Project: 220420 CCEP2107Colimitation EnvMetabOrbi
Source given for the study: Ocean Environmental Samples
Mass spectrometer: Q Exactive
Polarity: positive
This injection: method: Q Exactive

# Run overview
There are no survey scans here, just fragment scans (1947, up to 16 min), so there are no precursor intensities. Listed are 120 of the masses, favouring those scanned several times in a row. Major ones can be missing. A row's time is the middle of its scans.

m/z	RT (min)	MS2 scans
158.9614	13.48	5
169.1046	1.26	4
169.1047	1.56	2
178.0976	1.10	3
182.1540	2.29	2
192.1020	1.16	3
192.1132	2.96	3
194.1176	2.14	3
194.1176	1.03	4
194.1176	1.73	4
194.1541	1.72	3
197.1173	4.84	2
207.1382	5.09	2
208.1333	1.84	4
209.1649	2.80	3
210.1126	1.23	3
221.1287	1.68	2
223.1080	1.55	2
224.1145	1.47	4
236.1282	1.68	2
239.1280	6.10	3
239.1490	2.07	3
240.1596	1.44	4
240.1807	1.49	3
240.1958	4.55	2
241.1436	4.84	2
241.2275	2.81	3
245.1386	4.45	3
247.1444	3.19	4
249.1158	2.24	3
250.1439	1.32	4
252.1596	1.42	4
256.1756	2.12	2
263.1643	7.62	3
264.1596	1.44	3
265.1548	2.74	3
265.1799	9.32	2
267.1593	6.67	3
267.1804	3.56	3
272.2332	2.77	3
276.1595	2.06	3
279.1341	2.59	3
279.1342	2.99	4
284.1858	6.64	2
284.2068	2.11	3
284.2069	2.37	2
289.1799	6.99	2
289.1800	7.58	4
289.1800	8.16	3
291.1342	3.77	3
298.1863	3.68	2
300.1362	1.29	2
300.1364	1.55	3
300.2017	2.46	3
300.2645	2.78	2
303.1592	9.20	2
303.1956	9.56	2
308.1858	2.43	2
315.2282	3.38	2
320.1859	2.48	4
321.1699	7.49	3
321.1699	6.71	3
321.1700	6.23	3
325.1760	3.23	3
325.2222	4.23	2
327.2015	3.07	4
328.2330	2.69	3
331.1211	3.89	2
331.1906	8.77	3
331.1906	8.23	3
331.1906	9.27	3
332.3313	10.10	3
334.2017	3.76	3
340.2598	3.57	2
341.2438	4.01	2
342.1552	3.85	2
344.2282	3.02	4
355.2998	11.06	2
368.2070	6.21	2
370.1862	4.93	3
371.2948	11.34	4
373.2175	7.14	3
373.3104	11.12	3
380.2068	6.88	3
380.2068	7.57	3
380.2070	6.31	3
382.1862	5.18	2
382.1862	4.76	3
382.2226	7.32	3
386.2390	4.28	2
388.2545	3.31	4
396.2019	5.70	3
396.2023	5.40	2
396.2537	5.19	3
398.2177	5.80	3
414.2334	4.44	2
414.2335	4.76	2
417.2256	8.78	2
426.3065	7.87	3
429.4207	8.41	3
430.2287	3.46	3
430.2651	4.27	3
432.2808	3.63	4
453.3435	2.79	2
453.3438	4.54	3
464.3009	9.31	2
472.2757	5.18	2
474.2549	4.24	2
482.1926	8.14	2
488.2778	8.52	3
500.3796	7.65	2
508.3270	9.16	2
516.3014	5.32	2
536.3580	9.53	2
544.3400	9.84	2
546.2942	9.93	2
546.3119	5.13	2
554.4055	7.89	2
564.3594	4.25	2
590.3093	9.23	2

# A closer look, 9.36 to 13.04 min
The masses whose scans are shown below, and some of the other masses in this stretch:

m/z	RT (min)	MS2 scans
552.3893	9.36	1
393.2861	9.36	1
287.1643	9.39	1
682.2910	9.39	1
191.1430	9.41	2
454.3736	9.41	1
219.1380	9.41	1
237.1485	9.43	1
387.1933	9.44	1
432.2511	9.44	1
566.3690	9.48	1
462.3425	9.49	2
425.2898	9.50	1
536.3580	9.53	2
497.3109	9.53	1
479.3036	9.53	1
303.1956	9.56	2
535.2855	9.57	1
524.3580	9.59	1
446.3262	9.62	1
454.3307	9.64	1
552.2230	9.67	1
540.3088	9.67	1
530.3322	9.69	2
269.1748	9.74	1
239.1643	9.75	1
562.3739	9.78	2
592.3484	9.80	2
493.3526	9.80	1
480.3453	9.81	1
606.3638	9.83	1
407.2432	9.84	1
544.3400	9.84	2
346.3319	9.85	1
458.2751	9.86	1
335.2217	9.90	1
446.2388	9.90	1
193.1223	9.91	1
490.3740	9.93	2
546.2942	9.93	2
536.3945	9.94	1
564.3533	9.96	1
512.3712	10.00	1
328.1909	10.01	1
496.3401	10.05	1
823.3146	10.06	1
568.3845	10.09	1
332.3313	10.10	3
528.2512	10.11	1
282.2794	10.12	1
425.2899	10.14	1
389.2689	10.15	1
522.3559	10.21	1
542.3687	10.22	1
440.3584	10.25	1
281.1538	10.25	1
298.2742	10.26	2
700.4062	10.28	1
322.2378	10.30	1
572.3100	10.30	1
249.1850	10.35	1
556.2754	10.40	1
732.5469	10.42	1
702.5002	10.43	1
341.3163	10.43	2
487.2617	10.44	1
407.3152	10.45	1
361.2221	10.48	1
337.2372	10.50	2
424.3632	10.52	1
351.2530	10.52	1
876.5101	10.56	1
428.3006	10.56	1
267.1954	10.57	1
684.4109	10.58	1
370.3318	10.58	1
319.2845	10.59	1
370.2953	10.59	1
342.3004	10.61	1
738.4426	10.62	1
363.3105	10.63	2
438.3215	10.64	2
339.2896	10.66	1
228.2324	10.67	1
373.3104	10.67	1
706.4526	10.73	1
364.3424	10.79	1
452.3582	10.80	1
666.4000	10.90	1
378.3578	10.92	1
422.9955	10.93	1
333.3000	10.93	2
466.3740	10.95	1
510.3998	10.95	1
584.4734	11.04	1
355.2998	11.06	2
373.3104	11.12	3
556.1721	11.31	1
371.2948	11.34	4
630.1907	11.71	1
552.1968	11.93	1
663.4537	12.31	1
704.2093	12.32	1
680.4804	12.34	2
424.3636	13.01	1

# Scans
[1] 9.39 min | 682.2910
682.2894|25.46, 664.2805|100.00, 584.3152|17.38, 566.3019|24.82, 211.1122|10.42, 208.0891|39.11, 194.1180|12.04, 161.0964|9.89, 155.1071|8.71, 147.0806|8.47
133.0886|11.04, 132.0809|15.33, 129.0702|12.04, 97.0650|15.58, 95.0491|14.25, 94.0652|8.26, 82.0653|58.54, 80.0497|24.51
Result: Level 4: C33H49NO10P2 | [M+H]+.
Peaks: 682.2894 precursor; 664.2805 C33H48NO9P2+ (loss of H2O); 584.3152 C33H47NO6P+ (loss of H3PO4); 211.1122 C15H15O+; 194.1180 C11H16NO2+; 161.0964 C11H13O+; 155.1071 C9H15O2+; 147.0806 C10H11O+; 133.0886 C9H11N+•; 132.0809 C9H10N+; 129.0702 C10H9+; 97.0650 C6H9O+; 95.0491 C6H7O+; 94.0652 C6H8N+; 82.0653 C5H8N+; 80.0497 C5H6N+

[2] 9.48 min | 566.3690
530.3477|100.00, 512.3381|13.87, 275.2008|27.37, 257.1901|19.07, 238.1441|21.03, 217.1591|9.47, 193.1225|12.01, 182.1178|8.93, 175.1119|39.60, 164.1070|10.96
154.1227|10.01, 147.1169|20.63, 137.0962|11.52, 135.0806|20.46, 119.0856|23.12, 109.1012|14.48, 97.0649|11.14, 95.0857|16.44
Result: Composition C31H52NO8+; not identified further. Estimated probability 0.96.
Peaks: 530.3477 C31H48NO6+ (loss of 2 H2O); 512.3381 C31H46NO5+ (loss of 3 H2O); 275.2008 C18H27O2+; 257.1901 C18H25O+; 238.1441 C13H20NO3+; 217.1591 C15H21O+; 193.1225 C12H17O2+; 182.1178 C10H16NO2+; 175.1119 C12H15O+; 164.1070 C10H14NO+; 154.1227 C9H16NO+; 147.1169 C11H15+; 137.0962 C9H13O+; 135.0806 C9H11O+; 119.0856 C9H11+; 109.1012 C8H13+; 97.0649 C6H9O+; 95.0857 C7H11+

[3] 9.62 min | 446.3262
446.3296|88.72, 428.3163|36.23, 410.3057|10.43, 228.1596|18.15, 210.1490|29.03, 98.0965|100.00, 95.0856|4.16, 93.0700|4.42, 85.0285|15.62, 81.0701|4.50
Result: Composition C27H44NO4+; not identified further. Estimated probability 1.00.
Peaks: 446.3296 precursor; 428.3163 C27H42NO3+ (loss of H2O); 410.3057 C27H40NO2+ (loss of 2 H2O); 228.1596 C12H22NO3+; 210.1490 C12H20NO2+; 98.0965 C6H12N+; 95.0856 C7H11+; 93.0700 C7H9+; 85.0285 C4H5O2+; 81.0701 C6H9+

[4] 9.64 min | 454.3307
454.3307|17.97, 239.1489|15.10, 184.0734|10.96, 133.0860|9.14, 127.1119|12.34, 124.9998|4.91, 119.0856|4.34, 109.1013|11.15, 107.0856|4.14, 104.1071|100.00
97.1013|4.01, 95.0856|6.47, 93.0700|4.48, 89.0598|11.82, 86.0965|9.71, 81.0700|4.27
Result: Composition C22H49NO6P+; not identified further. Estimated probability 1.00. Likely class: Glycerophospholipids.
Peaks: 454.3307 precursor; 184.0734 C5H15NO4P+; 127.1119 C8H15O+; 124.9998 C2H6O4P+; 119.0856 C9H11+; 109.1013 C8H13+; 107.0856 C8H11+; 104.1071 C5H14NO+; 97.1013 C7H13+; 95.0856 C7H11+; 93.0700 C7H9+; 86.0965 C5H12N+; 81.0700 C6H9+

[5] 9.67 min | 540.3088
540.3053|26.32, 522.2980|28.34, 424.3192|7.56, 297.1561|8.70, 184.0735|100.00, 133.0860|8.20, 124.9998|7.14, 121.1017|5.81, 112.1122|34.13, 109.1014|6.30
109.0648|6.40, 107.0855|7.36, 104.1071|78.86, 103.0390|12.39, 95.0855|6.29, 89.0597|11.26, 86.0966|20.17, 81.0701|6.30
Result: [M+H]+ of LPC 20:6, C28H46NO7P (rule-based lipid annotation). The chain is known only by its carbons and double bonds.
Peaks: 540.3053 precursor; 522.2980 C28H45NO6P+ (loss of H2O); 184.0735 C5H15NO4P+; 124.9998 C2H6O4P+; 112.1122 C7H14N+; 109.1014 C8H13+; 109.0648 C7H9O+; 107.0855 C8H11+; 104.1071 C5H14NO+; 103.0390 C4H7O3+; 95.0855 C7H11+; 86.0966 C5H12N+; 81.0701 C6H9+

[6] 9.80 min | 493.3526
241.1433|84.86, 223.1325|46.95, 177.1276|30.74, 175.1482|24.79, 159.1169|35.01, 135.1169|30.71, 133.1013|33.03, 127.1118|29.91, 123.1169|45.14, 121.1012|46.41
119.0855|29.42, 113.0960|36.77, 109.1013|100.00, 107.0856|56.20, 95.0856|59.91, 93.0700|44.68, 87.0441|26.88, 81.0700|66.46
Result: Composition C29H49O6+; not identified further. Estimated probability 1.00.
Peaks: 241.1433 C13H21O4+; 223.1325 C13H19O3+; 177.1276 C12H17O+; 175.1482 C13H19+; 159.1169 C12H15+; 135.1169 C10H15+; 133.1013 C10H13+; 127.1118 C8H15O+; 123.1169 C9H15+; 119.0855 C9H11+; 113.0960 C7H13O+; 109.1013 C8H13+; 107.0856 C8H11+; 95.0856 C7H11+; 93.0700 C7H9+; 87.0441 C4H7O2+; 81.0700 C6H9+

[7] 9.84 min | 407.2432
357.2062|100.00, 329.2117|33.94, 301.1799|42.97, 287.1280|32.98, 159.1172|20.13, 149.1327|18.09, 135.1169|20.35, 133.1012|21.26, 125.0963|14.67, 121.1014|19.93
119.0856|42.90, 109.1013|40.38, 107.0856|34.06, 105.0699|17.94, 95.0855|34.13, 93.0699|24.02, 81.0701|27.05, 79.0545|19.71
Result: Ion C23H35O6+, likely [M+H]+ of C23H34O6; structure open. Estimated probability 0.86.
Peaks: 357.2062 C22H29O4+; 329.2117 C21H29O3+ (loss of C2H6O3); 301.1799 C19H25O3+; 159.1172 C12H15+; 149.1327 C11H17+; 135.1169 C10H15+; 133.1012 C10H13+; 125.0963 C8H13O+; 119.0856 C9H11+; 109.1013 C8H13+; 107.0856 C8H11+; 105.0699 C8H9+; 95.0855 C7H11+; 93.0699 C7H9+; 81.0701 C6H9+; 79.0545 C6H7+

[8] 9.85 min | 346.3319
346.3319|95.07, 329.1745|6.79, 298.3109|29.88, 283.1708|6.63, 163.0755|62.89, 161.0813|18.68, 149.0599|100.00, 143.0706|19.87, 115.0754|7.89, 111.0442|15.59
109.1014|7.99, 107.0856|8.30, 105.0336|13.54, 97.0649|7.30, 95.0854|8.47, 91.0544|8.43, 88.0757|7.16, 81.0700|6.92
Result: Best ion formula, uncertain: C20H44NO3+.

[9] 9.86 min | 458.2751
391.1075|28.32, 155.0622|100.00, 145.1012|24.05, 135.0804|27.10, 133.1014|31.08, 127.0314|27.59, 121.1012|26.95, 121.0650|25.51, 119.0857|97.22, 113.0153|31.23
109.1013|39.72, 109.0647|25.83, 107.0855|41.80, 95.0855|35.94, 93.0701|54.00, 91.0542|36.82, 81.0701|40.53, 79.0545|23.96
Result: Best ion formula, uncertain: C23H40NO8+. Another ion of the same compound would help confirm this. Estimated probability 0.70.
Peaks: 145.1012 C11H13+; 135.0804 C9H11O+; 133.1014 C10H13+; 121.0650 C8H9O+; 119.0857 C9H11+; 109.1013 C8H13+; 109.0647 C7H9O+; 107.0855 C8H11+; 95.0855 C7H11+; 93.0701 C7H9+; 91.0542 C7H7+; 81.0701 C6H9+; 79.0545 C6H7+

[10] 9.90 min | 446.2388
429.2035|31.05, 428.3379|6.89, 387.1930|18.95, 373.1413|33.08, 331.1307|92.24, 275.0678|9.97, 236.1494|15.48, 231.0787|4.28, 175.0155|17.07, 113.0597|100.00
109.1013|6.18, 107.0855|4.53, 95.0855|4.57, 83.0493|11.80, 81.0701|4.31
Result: Best ion formula, uncertain: C21H36NO9+.

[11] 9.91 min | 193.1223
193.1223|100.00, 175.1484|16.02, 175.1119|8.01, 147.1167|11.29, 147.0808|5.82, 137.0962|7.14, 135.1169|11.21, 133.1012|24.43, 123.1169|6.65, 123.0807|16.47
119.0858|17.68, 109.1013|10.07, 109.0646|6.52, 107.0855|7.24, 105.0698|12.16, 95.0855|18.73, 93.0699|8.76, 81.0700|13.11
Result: Composition C12H17O2+; not identified further. Estimated probability 1.00.
Peaks: 193.1223 precursor; 175.1119 C12H15O+ (loss of H2O); 147.1167 C11H15+ (loss of CH2O2); 147.0808 C10H11O+ (loss of C2H6O); 137.0962 C9H13O+ (loss of C3H4O); 135.1169 C10H15+ (loss of C2H2O2); 133.1012 C10H13+ (loss of C2H4O2); 123.1169 C9H15+ (loss of C3H2O2); 123.0807 C8H11O+ (loss of C4H6O); 119.0858 C9H11+ (loss of C3H6O2); 109.1013 C8H13+ (loss of C4H4O2); 109.0646 C7H9O+ (loss of C5H8O); 107.0855 C8H11+ (loss of C4H6O2); 105.0698 C8H9+ (loss of C4H8O2); 95.0855 C7H11+ (loss of C5H6O2); 93.0699 C7H9+; 81.0700 C6H9+

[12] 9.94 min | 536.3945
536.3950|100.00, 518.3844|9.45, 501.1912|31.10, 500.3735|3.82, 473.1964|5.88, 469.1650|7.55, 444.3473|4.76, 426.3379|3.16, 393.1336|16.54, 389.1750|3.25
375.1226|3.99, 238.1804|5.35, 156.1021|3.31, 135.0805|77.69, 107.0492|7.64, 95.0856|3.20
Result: Composition C31H54NO6+; not identified further. Estimated probability 0.91.
Peaks: 536.3950 precursor; 518.3844 C31H52NO5+ (loss of H2O); 500.3735 C31H50NO4+ (loss of 2 H2O); 444.3473 C28H46NO3+ (loss of C3H8O3); 426.3379 C28H44NO2+; 238.1804 C14H24NO2+; 156.1021 C8H14NO2+; 135.0805 C9H11O+; 107.0492 C7H7O+; 95.0856 C7H11+

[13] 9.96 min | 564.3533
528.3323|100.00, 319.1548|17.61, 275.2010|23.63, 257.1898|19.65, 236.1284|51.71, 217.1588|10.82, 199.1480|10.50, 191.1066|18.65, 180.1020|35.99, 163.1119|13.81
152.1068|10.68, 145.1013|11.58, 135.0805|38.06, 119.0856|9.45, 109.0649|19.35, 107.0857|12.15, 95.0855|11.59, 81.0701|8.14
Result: Composition C31H50NO8+; not identified further. Estimated probability 0.98.
Peaks: 528.3323 C31H46NO6+ (loss of 2 H2O); 319.1548 C18H23O5+; 275.2010 C18H27O2+; 257.1898 C18H25O+; 236.1284 C13H18NO3+; 217.1588 C15H21O+; 199.1480 C15H19+; 191.1066 C12H15O2+; 180.1020 C10H14NO2+; 163.1119 C11H15O+; 152.1068 C9H14NO+; 145.1013 C11H13+; 135.0805 C9H11O+; 119.0856 C9H11+; 109.0649 C7H9O+; 107.0857 C8H11+; 95.0855 C7H11+; 81.0701 C6H9+

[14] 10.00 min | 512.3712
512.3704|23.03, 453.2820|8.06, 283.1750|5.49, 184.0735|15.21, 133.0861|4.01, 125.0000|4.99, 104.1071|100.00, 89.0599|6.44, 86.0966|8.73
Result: Ion C25H55NO7P+, likely [M+H]+ of C25H54NO7P; structure open. Estimated probability 0.92. Likely class: Glycerophospholipids.
Peaks: 512.3704 precursor; 184.0735 C5H15NO4P+; 125.0000 C2H6O4P+; 104.1071 C5H14NO+; 86.0966 C5H12N+
Possible structures for C25H54NO7P [M+H]+ (probability): 1-O-(2-methoxyhexadecyl)-glycerol-3-phosphocholine, CCCCCCCCCCCCCCC(COCC(O)COP(=O)([O-])OCC[N+](C)(C)C)OC, p=0.24; other, p=0.76

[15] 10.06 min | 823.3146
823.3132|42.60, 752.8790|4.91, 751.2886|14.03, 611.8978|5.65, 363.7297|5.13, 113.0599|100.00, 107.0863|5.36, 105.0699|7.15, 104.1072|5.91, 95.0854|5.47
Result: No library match. Formula: undetermined. By mass alone: 113.0599 C6H9O2+, 105.0699 C8H9+, 104.1072 C5H14NO+, 95.0854 C7H11+.

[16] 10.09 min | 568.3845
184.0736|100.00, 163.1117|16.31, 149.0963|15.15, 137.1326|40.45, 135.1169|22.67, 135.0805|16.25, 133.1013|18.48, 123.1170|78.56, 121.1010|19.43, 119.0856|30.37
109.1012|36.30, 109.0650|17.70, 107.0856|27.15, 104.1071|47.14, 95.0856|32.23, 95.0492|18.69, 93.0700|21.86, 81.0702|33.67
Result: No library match. Formula: undetermined. By mass alone: 163.1117 C11H15O+, 149.0963 C10H13O+, 137.1326 C10H17+, 135.1169 C10H15+, 135.0805 C9H11O+, 133.1013 C10H13+, 123.1170 C9H15+, 119.0856 C9H11+, 109.1012 C8H13+, 109.0650 C7H9O+, 107.0856 C8H11+, 104.1071 C5H14NO+, 95.0856 C7H11+, 95.0492 C6H7O+, 93.0700 C7H9+, 81.0702 C6H9+.

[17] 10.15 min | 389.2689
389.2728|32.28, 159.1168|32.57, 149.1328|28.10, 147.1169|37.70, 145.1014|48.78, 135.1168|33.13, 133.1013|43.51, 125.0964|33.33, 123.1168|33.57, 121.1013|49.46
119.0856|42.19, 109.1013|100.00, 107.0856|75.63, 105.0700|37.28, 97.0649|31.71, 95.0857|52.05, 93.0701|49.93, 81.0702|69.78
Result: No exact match. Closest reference: a known compound, CC1=CC(=O)C(=O)C(C)CC(CO)C(C)CC2C=C(C)C2CC1 ([M+H]+ 319.2268), shifted by +70.0419 (+C4H6O). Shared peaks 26, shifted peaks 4. Likely C24H36O4, observed as [M+H]+. The scaffold is a hypothesis.
Peaks: 389.2728 precursor; 159.1168 C12H15+; 149.1328 C11H17+; 147.1169 C11H15+; 145.1014 C11H13+; 135.1168 C10H15+; 133.1013 C10H13+; 125.0964 C8H13O+; 123.1168 C9H15+; 119.0856 C9H11+; 109.1013 C8H13+; 107.0856 C8H11+; 105.0700 C8H9+; 97.0649 C6H9O+; 95.0857 C7H11+; 93.0701 C7H9+; 81.0702 C6H9+

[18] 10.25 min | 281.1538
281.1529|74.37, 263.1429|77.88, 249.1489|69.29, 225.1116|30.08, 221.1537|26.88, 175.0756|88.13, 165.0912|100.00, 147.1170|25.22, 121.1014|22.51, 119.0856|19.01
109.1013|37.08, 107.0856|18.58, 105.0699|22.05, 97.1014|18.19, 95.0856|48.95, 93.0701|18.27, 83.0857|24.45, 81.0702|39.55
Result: Composition C19H21O2+; not identified further. Estimated probability 0.93.
Peaks: 281.1529 precursor; 263.1429 C19H19O+ (loss of H2O); 175.0756 C11H11O2+; 165.0912 C10H13O2+; 147.1170 C11H15+; 119.0856 C9H11+; 109.1013 C8H13+; 107.0856 C8H11+; 105.0699 C8H9+; 97.1014 C7H13+; 95.0856 C7H11+; 93.0701 C7H9+; 83.0857 C6H11+; 81.0702 C6H9+

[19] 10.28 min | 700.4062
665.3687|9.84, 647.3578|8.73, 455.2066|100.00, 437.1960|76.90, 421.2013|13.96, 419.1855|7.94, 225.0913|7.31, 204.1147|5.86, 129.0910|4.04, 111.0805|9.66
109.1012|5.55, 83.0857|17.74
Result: Ion C39H58NO10+, likely [M+NH4]+ of C39H54O10; structure open. Estimated probability 0.91.
Peaks: 665.3687 C39H53O9+ (loss of H2O + NH3); 647.3578 C39H51O8+ (loss of 2 H2O + NH3); 455.2066 C26H31O7+; 437.1960 C26H29O6+; 421.2013 C26H29O5+; 225.0913 C15H13O2+; 129.0910 C7H13O2+; 111.0805 C7H11O+; 109.1012 C8H13+; 83.0857 C6H11+

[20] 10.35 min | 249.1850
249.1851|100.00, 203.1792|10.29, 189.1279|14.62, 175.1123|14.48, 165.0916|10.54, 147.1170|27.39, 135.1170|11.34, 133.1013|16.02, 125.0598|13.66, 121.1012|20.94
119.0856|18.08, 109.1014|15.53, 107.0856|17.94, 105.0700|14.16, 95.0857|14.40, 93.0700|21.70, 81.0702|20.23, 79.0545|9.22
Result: Composition C16H25O2+; not identified further. Estimated probability 1.00.
Peaks: 249.1851 precursor; 203.1792 C15H23+ (loss of CH2O2); 189.1279 C13H17O+ (loss of C3H8O); 175.1123 C12H15O+ (loss of C4H10O); 165.0916 C10H13O2+ (loss of C6H12); 147.1170 C11H15+; 135.1170 C10H15+; 133.1013 C10H13+; 125.0598 C7H9O2+; 119.0856 C9H11+; 109.1014 C8H13+; 107.0856 C8H11+; 105.0700 C8H9+; 95.0857 C7H11+; 93.0700 C7H9+; 81.0702 C6H9+; 79.0545 C6H7+

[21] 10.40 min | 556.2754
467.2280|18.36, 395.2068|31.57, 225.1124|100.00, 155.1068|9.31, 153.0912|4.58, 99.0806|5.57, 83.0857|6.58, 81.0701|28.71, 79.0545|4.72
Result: Ion C27H42NO11+, likely [M+NH4]+ of C27H38O11; structure open. Estimated probability 0.85. Likely class: Carboxylic acids and derivatives.
Peaks: 467.2280 C24H35O9+ (loss of C3H7NO2); 395.2068 C21H31O7+; 225.1124 C12H17O4+; 155.1068 C9H15O2+; 153.0912 C9H13O2+; 99.0806 C6H11O+; 83.0857 C6H11+; 81.0701 C6H9+; 79.0545 C6H7+
Possible structures for C27H38O11 [M+NH4]+ (probability): C=CC(=O)OCC(CC)(COCCC(=O)OCC(CC)(COC(=O)C=C)COC(=O)C=C)COC(=O)C=C, p=0.46; C=CC(=O)OCCC(=O)OCC(CC)(COCC(CC)(COC(=O)C=C)COC(=O)C=C)COC(=O)C=C (in silico), p=0.04; other, p=0.50

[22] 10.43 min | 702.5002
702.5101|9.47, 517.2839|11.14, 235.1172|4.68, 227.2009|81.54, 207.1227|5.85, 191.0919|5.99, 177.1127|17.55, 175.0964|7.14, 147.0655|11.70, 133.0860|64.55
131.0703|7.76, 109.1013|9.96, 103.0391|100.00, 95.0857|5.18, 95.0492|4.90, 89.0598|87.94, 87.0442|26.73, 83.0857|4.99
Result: Ion C34H72NO13+, likely [M+NH4]+ of C34H68O13; structure open. Estimated probability 0.95. Likely class: Carboxylic acids and derivatives.
Peaks: 235.1172 C10H19O6+; 227.2009 C14H27O2+; 207.1227 C9H19O5+; 191.0919 C8H15O5+; 177.1127 C8H17O4+; 175.0964 C8H15O4+; 147.0655 C6H11O4+; 133.0860 C6H13O3+; 131.0703 C6H11O3+; 109.1013 C8H13+; 103.0391 C4H7O3+; 95.0857 C7H11+; 95.0492 C6H7O+; 89.0598 C4H9O2+; 87.0442 C4H7O2+; 83.0857 C6H11+

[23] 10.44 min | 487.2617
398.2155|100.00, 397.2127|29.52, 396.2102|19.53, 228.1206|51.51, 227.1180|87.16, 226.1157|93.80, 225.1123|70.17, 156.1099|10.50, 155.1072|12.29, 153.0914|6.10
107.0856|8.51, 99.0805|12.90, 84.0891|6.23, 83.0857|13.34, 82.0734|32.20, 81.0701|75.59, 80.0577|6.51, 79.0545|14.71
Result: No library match. Formula: undetermined. By mass alone: 155.1072 C9H15O2+, 153.0914 C9H13O2+, 107.0856 C8H11+, 99.0805 C6H11O+, 83.0857 C6H11+, 81.0701 C6H9+, 79.0545 C6H7+.

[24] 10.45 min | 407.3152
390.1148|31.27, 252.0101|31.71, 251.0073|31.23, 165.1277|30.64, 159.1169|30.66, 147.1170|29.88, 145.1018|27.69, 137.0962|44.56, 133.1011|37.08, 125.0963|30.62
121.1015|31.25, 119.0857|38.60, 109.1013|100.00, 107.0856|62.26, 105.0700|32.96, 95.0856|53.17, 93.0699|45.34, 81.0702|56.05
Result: Composition C25H43O4+; not identified further. Estimated probability 1.00.
Peaks: 165.1277 C11H17O+; 159.1169 C12H15+; 147.1170 C11H15+; 145.1018 C11H13+; 137.0962 C9H13O+; 133.1011 C10H13+; 125.0963 C8H13O+; 119.0857 C9H11+; 109.1013 C8H13+; 107.0856 C8H11+; 105.0700 C8H9+; 95.0856 C7H11+; 93.0699 C7H9+; 81.0702 C6H9+

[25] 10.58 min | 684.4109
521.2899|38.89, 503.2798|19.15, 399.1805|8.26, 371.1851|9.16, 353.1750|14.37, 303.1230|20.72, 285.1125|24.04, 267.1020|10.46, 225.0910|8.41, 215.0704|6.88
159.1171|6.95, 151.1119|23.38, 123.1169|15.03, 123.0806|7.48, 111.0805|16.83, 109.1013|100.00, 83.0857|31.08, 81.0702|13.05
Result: Ion C39H58NO9+, likely [M+NH4]+ of C39H54O9; structure open. Estimated probability 0.97.
Peaks: 521.2899 C32H41O6+; 399.1805 C23H27O6+; 371.1851 C22H27O5+; 353.1750 C22H25O4+; 303.1230 C17H19O5+; 285.1125 C17H17O4+; 267.1020 C17H15O3+; 225.0910 C15H13O2+; 215.0704 C13H11O3+; 159.1171 C12H15+; 151.1119 C10H15O+; 123.1169 C9H15+; 123.0806 C8H11O+; 111.0805 C7H11O+; 109.1013 C8H13+; 83.0857 C6H11+; 81.0702 C6H9+

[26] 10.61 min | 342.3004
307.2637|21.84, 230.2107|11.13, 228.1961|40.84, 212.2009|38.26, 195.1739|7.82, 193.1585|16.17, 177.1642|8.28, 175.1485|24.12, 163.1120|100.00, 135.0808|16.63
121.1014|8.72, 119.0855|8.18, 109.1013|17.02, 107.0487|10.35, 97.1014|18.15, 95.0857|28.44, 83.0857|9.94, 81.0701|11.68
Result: Best ion formula, uncertain: C20H40NO3+. Estimated probability 0.89.
Peaks: 307.2637 C20H35O2+ (loss of H2O + NH3); 230.2107 C13H28NO2+; 228.1961 C13H26NO2+; 212.2009 C13H26NO+; 195.1739 C13H23O+; 177.1642 C13H21+; 175.1485 C13H19+; 163.1120 C11H15O+; 135.0808 C9H11O+; 119.0855 C9H11+; 109.1013 C8H13+; 107.0487 C7H7O+; 97.1014 C7H13+; 95.0857 C7H11+; 83.0857 C6H11+; 81.0701 C6H9+

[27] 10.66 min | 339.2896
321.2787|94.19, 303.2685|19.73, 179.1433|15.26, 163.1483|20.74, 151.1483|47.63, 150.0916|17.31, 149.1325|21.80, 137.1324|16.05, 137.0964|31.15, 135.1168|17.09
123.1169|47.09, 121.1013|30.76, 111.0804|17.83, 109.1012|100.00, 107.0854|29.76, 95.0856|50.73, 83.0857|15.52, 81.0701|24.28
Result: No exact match. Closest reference: FA 20:2 ([M+H]+ 309.2788), shifted by +30.0106 (+CH2O). (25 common, 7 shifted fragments) Ion C21H39O3+, neutral C21H38O3. The formula is firmer than the structure.
Peaks: 321.2787 C21H37O2+ (loss of H2O); 303.2685 C21H35O+ (loss of 2 H2O); 179.1433 C12H19O+; 163.1483 C12H19+; 151.1483 C11H19+; 149.1325 C11H17+; 137.1324 C10H17+; 137.0964 C9H13O+; 135.1168 C10H15+; 123.1169 C9H15+; 111.0804 C7H11O+; 109.1012 C8H13+; 107.0854 C8H11+; 95.0856 C7H11+; 83.0857 C6H11+; 81.0701 C6H9+

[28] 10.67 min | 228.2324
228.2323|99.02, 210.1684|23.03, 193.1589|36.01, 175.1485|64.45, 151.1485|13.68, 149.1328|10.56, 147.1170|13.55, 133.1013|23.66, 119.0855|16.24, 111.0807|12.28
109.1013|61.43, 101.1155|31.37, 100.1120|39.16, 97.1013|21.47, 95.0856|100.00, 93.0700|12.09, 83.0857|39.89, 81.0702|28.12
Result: Ion C14H30NO+, likely [M+H]+ of C14H29NO; structure open. Estimated probability 0.92.
Peaks: 228.2323 precursor; 151.1485 C11H19+; 111.0807 C7H11O+; 109.1013 C8H13+; 100.1120 C6H14N+; 97.1013 C7H13+; 95.0856 C7H11+; 93.0700 C7H9+; 83.0857 C6H11+; 81.0702 C6H9+
Possible structures for C14H29NO [M+H]+ (probability): 2-aminotetradec-3-en-1-ol, CCCCCCCCCCC=CC(N)CO, p=0.26; other, p=0.74

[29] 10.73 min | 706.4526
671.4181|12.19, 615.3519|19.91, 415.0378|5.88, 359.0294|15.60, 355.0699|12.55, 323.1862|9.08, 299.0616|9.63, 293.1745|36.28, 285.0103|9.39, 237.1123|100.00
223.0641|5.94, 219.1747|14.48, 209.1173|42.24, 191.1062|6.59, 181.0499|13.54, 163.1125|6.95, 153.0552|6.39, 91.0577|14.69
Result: Best ion formula, uncertain: C39H64NO10+. Estimated probability 0.61.
Peaks: 323.1862 C18H27O5+; 293.1745 C17H25O4+; 237.1123 C13H17O4+; 219.1747 C15H23O+; 209.1173 C12H17O3+; 191.1062 C12H15O2+; 181.0499 C9H9O4+; 163.1125 C11H15O+; 153.0552 C8H9O3+

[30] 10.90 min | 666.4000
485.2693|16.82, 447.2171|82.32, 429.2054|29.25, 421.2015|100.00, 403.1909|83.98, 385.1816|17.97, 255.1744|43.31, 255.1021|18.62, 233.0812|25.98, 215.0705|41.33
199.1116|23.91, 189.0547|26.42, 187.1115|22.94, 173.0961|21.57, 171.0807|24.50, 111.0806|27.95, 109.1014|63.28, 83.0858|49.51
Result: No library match. Formula: undetermined. By mass alone: 111.0806 C7H11O+, 109.1014 C8H13+, 83.0858 C6H11+.

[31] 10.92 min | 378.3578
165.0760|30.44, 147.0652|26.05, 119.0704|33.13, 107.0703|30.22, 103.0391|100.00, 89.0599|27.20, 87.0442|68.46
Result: [M+NH4]+ of C21H44O4; a weak lead is 2-[2-(2-pentadecoxyethoxy)ethoxy]ethanol, CCCCCCCCCCCCCCCOCCOCCOCCO or something close to it. A better scan would help confirm this. Estimated probability 0.50.
Peaks: 119.0704 C5H11O3+; 107.0703 C4H11O3+; 103.0391 C4H7O3+; 87.0442 C4H7O2+
Possible structures for C21H44O4 [M+NH4]+ (probability): 2-[2-(2-pentadecoxyethoxy)ethoxy]ethanol, CCCCCCCCCCCCCCCOCCOCCOCCO, p=0.23; other, p=0.77

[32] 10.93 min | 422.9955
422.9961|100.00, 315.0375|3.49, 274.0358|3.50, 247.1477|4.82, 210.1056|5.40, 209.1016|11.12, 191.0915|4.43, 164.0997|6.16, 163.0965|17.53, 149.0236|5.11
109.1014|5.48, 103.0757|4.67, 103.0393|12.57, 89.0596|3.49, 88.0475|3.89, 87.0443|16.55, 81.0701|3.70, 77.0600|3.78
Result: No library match. Ranked ion formulas (unconfirmed): C14H17BrClN2O6+, score 0.35. By mass alone: 163.0965 C7H15O4+, 109.1014 C8H13+, 103.0757 C5H11O2+, 103.0393 C4H7O3+, 89.0596 C4H9O2+, 87.0443 C4H7O2+, 81.0701 C6H9+, 77.0600 C3H9O2+.

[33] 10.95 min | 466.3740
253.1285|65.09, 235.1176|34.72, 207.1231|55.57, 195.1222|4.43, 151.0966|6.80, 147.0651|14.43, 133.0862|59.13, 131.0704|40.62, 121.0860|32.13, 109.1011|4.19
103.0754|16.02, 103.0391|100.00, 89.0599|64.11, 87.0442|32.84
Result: Ion C24H52NO7+, likely [M+NH4]+ of C24H48O7; structure open. Estimated probability 0.82.
Peaks: 253.1285 C10H21O7+; 235.1176 C10H19O6+; 207.1231 C9H19O5+; 195.1222 C8H19O5+; 151.0966 C6H15O4+; 147.0651 C6H11O4+; 131.0704 C6H11O3+; 109.1011 C8H13+; 103.0754 C5H11O2+; 103.0391 C4H7O3+; 87.0442 C4H7O2+

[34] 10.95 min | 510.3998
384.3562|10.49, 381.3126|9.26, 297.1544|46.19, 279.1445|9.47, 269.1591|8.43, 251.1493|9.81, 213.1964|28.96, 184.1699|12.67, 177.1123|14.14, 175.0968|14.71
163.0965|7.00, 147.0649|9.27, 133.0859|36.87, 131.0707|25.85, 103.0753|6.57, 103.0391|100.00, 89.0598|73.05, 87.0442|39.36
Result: Ion C26H56NO8+, likely [M+NH4]+ of C26H52O8; structure open. Estimated probability 0.90. Likely class: Carboxylic acids and derivatives.
Peaks: 297.1544 C12H25O8+; 279.1445 C12H23O7+; 269.1591 C11H25O7+; 251.1493 C11H23O6+; 184.1699 C11H22NO+; 177.1123 C8H17O4+; 175.0968 C8H15O4+; 163.0965 C7H15O4+; 147.0649 C6H11O4+; 133.0859 C6H13O3+; 131.0707 C6H11O3+; 103.0753 C5H11O2+; 103.0391 C4H7O3+; 89.0598 C4H9O2+; 87.0442 C4H7O2+

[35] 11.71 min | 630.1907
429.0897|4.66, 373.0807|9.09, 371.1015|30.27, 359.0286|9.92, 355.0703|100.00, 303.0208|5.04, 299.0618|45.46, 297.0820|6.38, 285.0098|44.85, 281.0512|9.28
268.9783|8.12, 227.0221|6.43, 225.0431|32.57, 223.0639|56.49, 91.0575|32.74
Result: Likely siloxane background ion. Estimated probability 0.95.

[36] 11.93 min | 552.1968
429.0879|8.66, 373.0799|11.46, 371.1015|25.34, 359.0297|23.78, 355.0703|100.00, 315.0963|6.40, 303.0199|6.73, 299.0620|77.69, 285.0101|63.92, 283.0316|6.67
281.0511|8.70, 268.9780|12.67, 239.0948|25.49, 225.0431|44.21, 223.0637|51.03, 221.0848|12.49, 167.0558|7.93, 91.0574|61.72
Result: Likely siloxane background ion. Estimated probability 0.95.

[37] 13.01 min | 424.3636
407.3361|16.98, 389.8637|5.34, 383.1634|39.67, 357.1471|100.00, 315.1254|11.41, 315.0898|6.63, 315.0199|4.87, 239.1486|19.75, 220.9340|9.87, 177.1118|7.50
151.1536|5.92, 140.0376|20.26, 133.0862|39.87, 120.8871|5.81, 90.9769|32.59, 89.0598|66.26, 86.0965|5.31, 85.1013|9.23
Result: Composition C22H50NO6+; not identified further. Much of the strong signal is not assigned to this ion.

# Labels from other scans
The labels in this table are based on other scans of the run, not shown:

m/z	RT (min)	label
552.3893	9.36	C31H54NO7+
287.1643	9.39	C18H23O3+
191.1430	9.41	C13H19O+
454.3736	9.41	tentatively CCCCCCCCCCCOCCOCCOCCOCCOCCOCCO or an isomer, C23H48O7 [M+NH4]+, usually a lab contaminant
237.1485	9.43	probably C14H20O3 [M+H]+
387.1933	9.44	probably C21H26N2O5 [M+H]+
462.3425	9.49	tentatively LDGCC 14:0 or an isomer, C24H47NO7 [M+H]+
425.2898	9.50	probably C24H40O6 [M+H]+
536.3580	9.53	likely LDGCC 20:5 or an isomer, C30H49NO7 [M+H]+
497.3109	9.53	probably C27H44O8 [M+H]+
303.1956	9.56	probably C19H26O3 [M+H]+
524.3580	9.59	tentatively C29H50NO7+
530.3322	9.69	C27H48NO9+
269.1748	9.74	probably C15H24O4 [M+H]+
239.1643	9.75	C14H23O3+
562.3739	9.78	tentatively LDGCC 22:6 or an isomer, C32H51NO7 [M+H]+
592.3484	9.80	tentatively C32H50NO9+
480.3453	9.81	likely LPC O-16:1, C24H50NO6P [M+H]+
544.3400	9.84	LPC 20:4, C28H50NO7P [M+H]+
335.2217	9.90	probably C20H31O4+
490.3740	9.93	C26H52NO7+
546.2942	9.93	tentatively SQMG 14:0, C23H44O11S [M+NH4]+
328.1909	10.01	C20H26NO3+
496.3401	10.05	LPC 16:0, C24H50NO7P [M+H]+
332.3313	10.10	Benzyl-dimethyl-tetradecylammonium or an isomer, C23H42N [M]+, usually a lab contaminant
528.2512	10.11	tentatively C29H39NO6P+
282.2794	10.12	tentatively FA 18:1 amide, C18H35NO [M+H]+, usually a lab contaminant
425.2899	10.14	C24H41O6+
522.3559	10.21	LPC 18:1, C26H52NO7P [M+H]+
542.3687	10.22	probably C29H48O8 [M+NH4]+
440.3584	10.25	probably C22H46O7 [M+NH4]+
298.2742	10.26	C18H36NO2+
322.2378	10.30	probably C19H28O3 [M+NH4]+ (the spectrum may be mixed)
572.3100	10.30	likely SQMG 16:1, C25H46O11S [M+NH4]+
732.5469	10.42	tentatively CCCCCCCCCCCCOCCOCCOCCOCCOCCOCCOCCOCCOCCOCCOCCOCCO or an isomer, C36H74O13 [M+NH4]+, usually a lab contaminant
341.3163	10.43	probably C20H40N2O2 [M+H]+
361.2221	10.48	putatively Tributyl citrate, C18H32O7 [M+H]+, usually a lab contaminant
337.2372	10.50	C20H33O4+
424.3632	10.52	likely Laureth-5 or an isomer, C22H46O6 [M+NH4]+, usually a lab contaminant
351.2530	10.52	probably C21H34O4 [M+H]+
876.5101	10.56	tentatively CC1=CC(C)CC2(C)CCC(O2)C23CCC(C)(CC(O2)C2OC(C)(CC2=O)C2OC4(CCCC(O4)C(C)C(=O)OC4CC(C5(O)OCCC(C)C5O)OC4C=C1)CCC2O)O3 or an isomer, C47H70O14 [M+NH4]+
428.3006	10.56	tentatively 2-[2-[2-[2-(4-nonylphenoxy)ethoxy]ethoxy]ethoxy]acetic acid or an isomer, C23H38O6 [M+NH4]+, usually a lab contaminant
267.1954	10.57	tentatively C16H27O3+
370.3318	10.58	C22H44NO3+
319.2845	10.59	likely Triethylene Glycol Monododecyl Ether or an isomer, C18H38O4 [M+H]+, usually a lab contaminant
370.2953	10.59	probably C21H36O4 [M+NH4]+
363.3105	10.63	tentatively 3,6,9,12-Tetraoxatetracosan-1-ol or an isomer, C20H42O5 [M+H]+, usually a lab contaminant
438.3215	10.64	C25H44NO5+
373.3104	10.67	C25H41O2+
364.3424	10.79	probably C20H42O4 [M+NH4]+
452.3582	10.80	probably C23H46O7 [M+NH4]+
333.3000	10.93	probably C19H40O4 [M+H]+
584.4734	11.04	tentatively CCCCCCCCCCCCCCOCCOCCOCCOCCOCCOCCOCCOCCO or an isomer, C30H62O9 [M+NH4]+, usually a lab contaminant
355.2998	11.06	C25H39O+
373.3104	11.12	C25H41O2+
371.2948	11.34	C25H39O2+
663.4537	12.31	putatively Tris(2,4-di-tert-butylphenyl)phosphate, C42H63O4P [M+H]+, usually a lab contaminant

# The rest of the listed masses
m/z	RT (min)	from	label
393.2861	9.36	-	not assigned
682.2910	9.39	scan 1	probably C33H49NO10P2 [M+H]+
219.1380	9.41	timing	probably [M+H-H2O]+ of the molecule that gives 237.1485 (C14H20O3)
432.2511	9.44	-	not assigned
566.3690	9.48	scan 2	C31H52NO8+
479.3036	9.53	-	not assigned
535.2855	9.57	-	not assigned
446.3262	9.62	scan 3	C27H44NO4+
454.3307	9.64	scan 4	C22H49NO6P+
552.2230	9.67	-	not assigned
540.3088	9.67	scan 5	LPC 20:6, C28H46NO7P [M+H]+
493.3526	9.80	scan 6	C29H49O6+
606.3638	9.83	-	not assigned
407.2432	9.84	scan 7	probably C23H34O6 [M+H]+
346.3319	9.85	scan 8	tentatively C20H44NO3+
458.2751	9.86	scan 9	tentatively C23H40NO8+
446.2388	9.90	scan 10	tentatively C21H36NO9+
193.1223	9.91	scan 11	C12H17O2+
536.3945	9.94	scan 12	C31H54NO6+
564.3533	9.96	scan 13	C31H50NO8+
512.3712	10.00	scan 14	probably C25H54NO7P [M+H]+
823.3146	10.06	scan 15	not assigned
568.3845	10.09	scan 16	not assigned
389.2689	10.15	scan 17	probably C24H36O4 [M+H]+
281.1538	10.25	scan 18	C19H21O2+
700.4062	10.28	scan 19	probably C39H54O10 [M+NH4]+
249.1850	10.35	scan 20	C16H25O2+
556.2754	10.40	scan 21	probably C27H38O11 [M+NH4]+
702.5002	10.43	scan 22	probably C34H68O13 [M+NH4]+
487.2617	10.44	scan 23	not assigned
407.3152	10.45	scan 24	C25H43O4+
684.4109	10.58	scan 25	probably C39H54O9 [M+NH4]+
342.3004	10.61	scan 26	tentatively C20H40NO3+
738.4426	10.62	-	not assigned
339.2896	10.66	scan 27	probably C21H38O3 [M+H]+
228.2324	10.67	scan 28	probably C14H29NO [M+H]+
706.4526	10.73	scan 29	tentatively C39H64NO10+
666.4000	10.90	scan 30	not assigned
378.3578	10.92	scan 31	tentatively 2-[2-(2-pentadecoxyethoxy)ethoxy]ethanol or an isomer, C21H44O4 [M+NH4]+, usually a lab contaminant
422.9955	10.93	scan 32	not assigned
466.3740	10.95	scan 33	probably C24H48O7 [M+NH4]+
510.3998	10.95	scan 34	probably C26H52O8 [M+NH4]+
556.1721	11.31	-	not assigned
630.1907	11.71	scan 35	probably a siloxane background ion
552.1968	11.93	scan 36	probably a siloxane background ion
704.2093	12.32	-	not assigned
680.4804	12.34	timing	probably [M+NH4]+ of the molecule that gives 663.4537 (putatively Tris(2,4-di-tert-butylphenyl)phosphate), usually a lab contaminant
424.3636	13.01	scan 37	probably C22H50NO6+ (the spectrum may be mixed)

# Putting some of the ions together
- At 9.43 min, 2 masses probably come from one molecule, C14H20O3: 237.1485 [M+H]+ and 219.1380 [M+H-H2O]+.
- At 12.31 min, 2 masses probably come from one molecule, putatively Tris(2,4-di-tert-butylphenyl)phosphate (C42H63O4P), usually a lab contaminant: 663.4537 [M+H]+ and 680.4804 [M+NH4]+.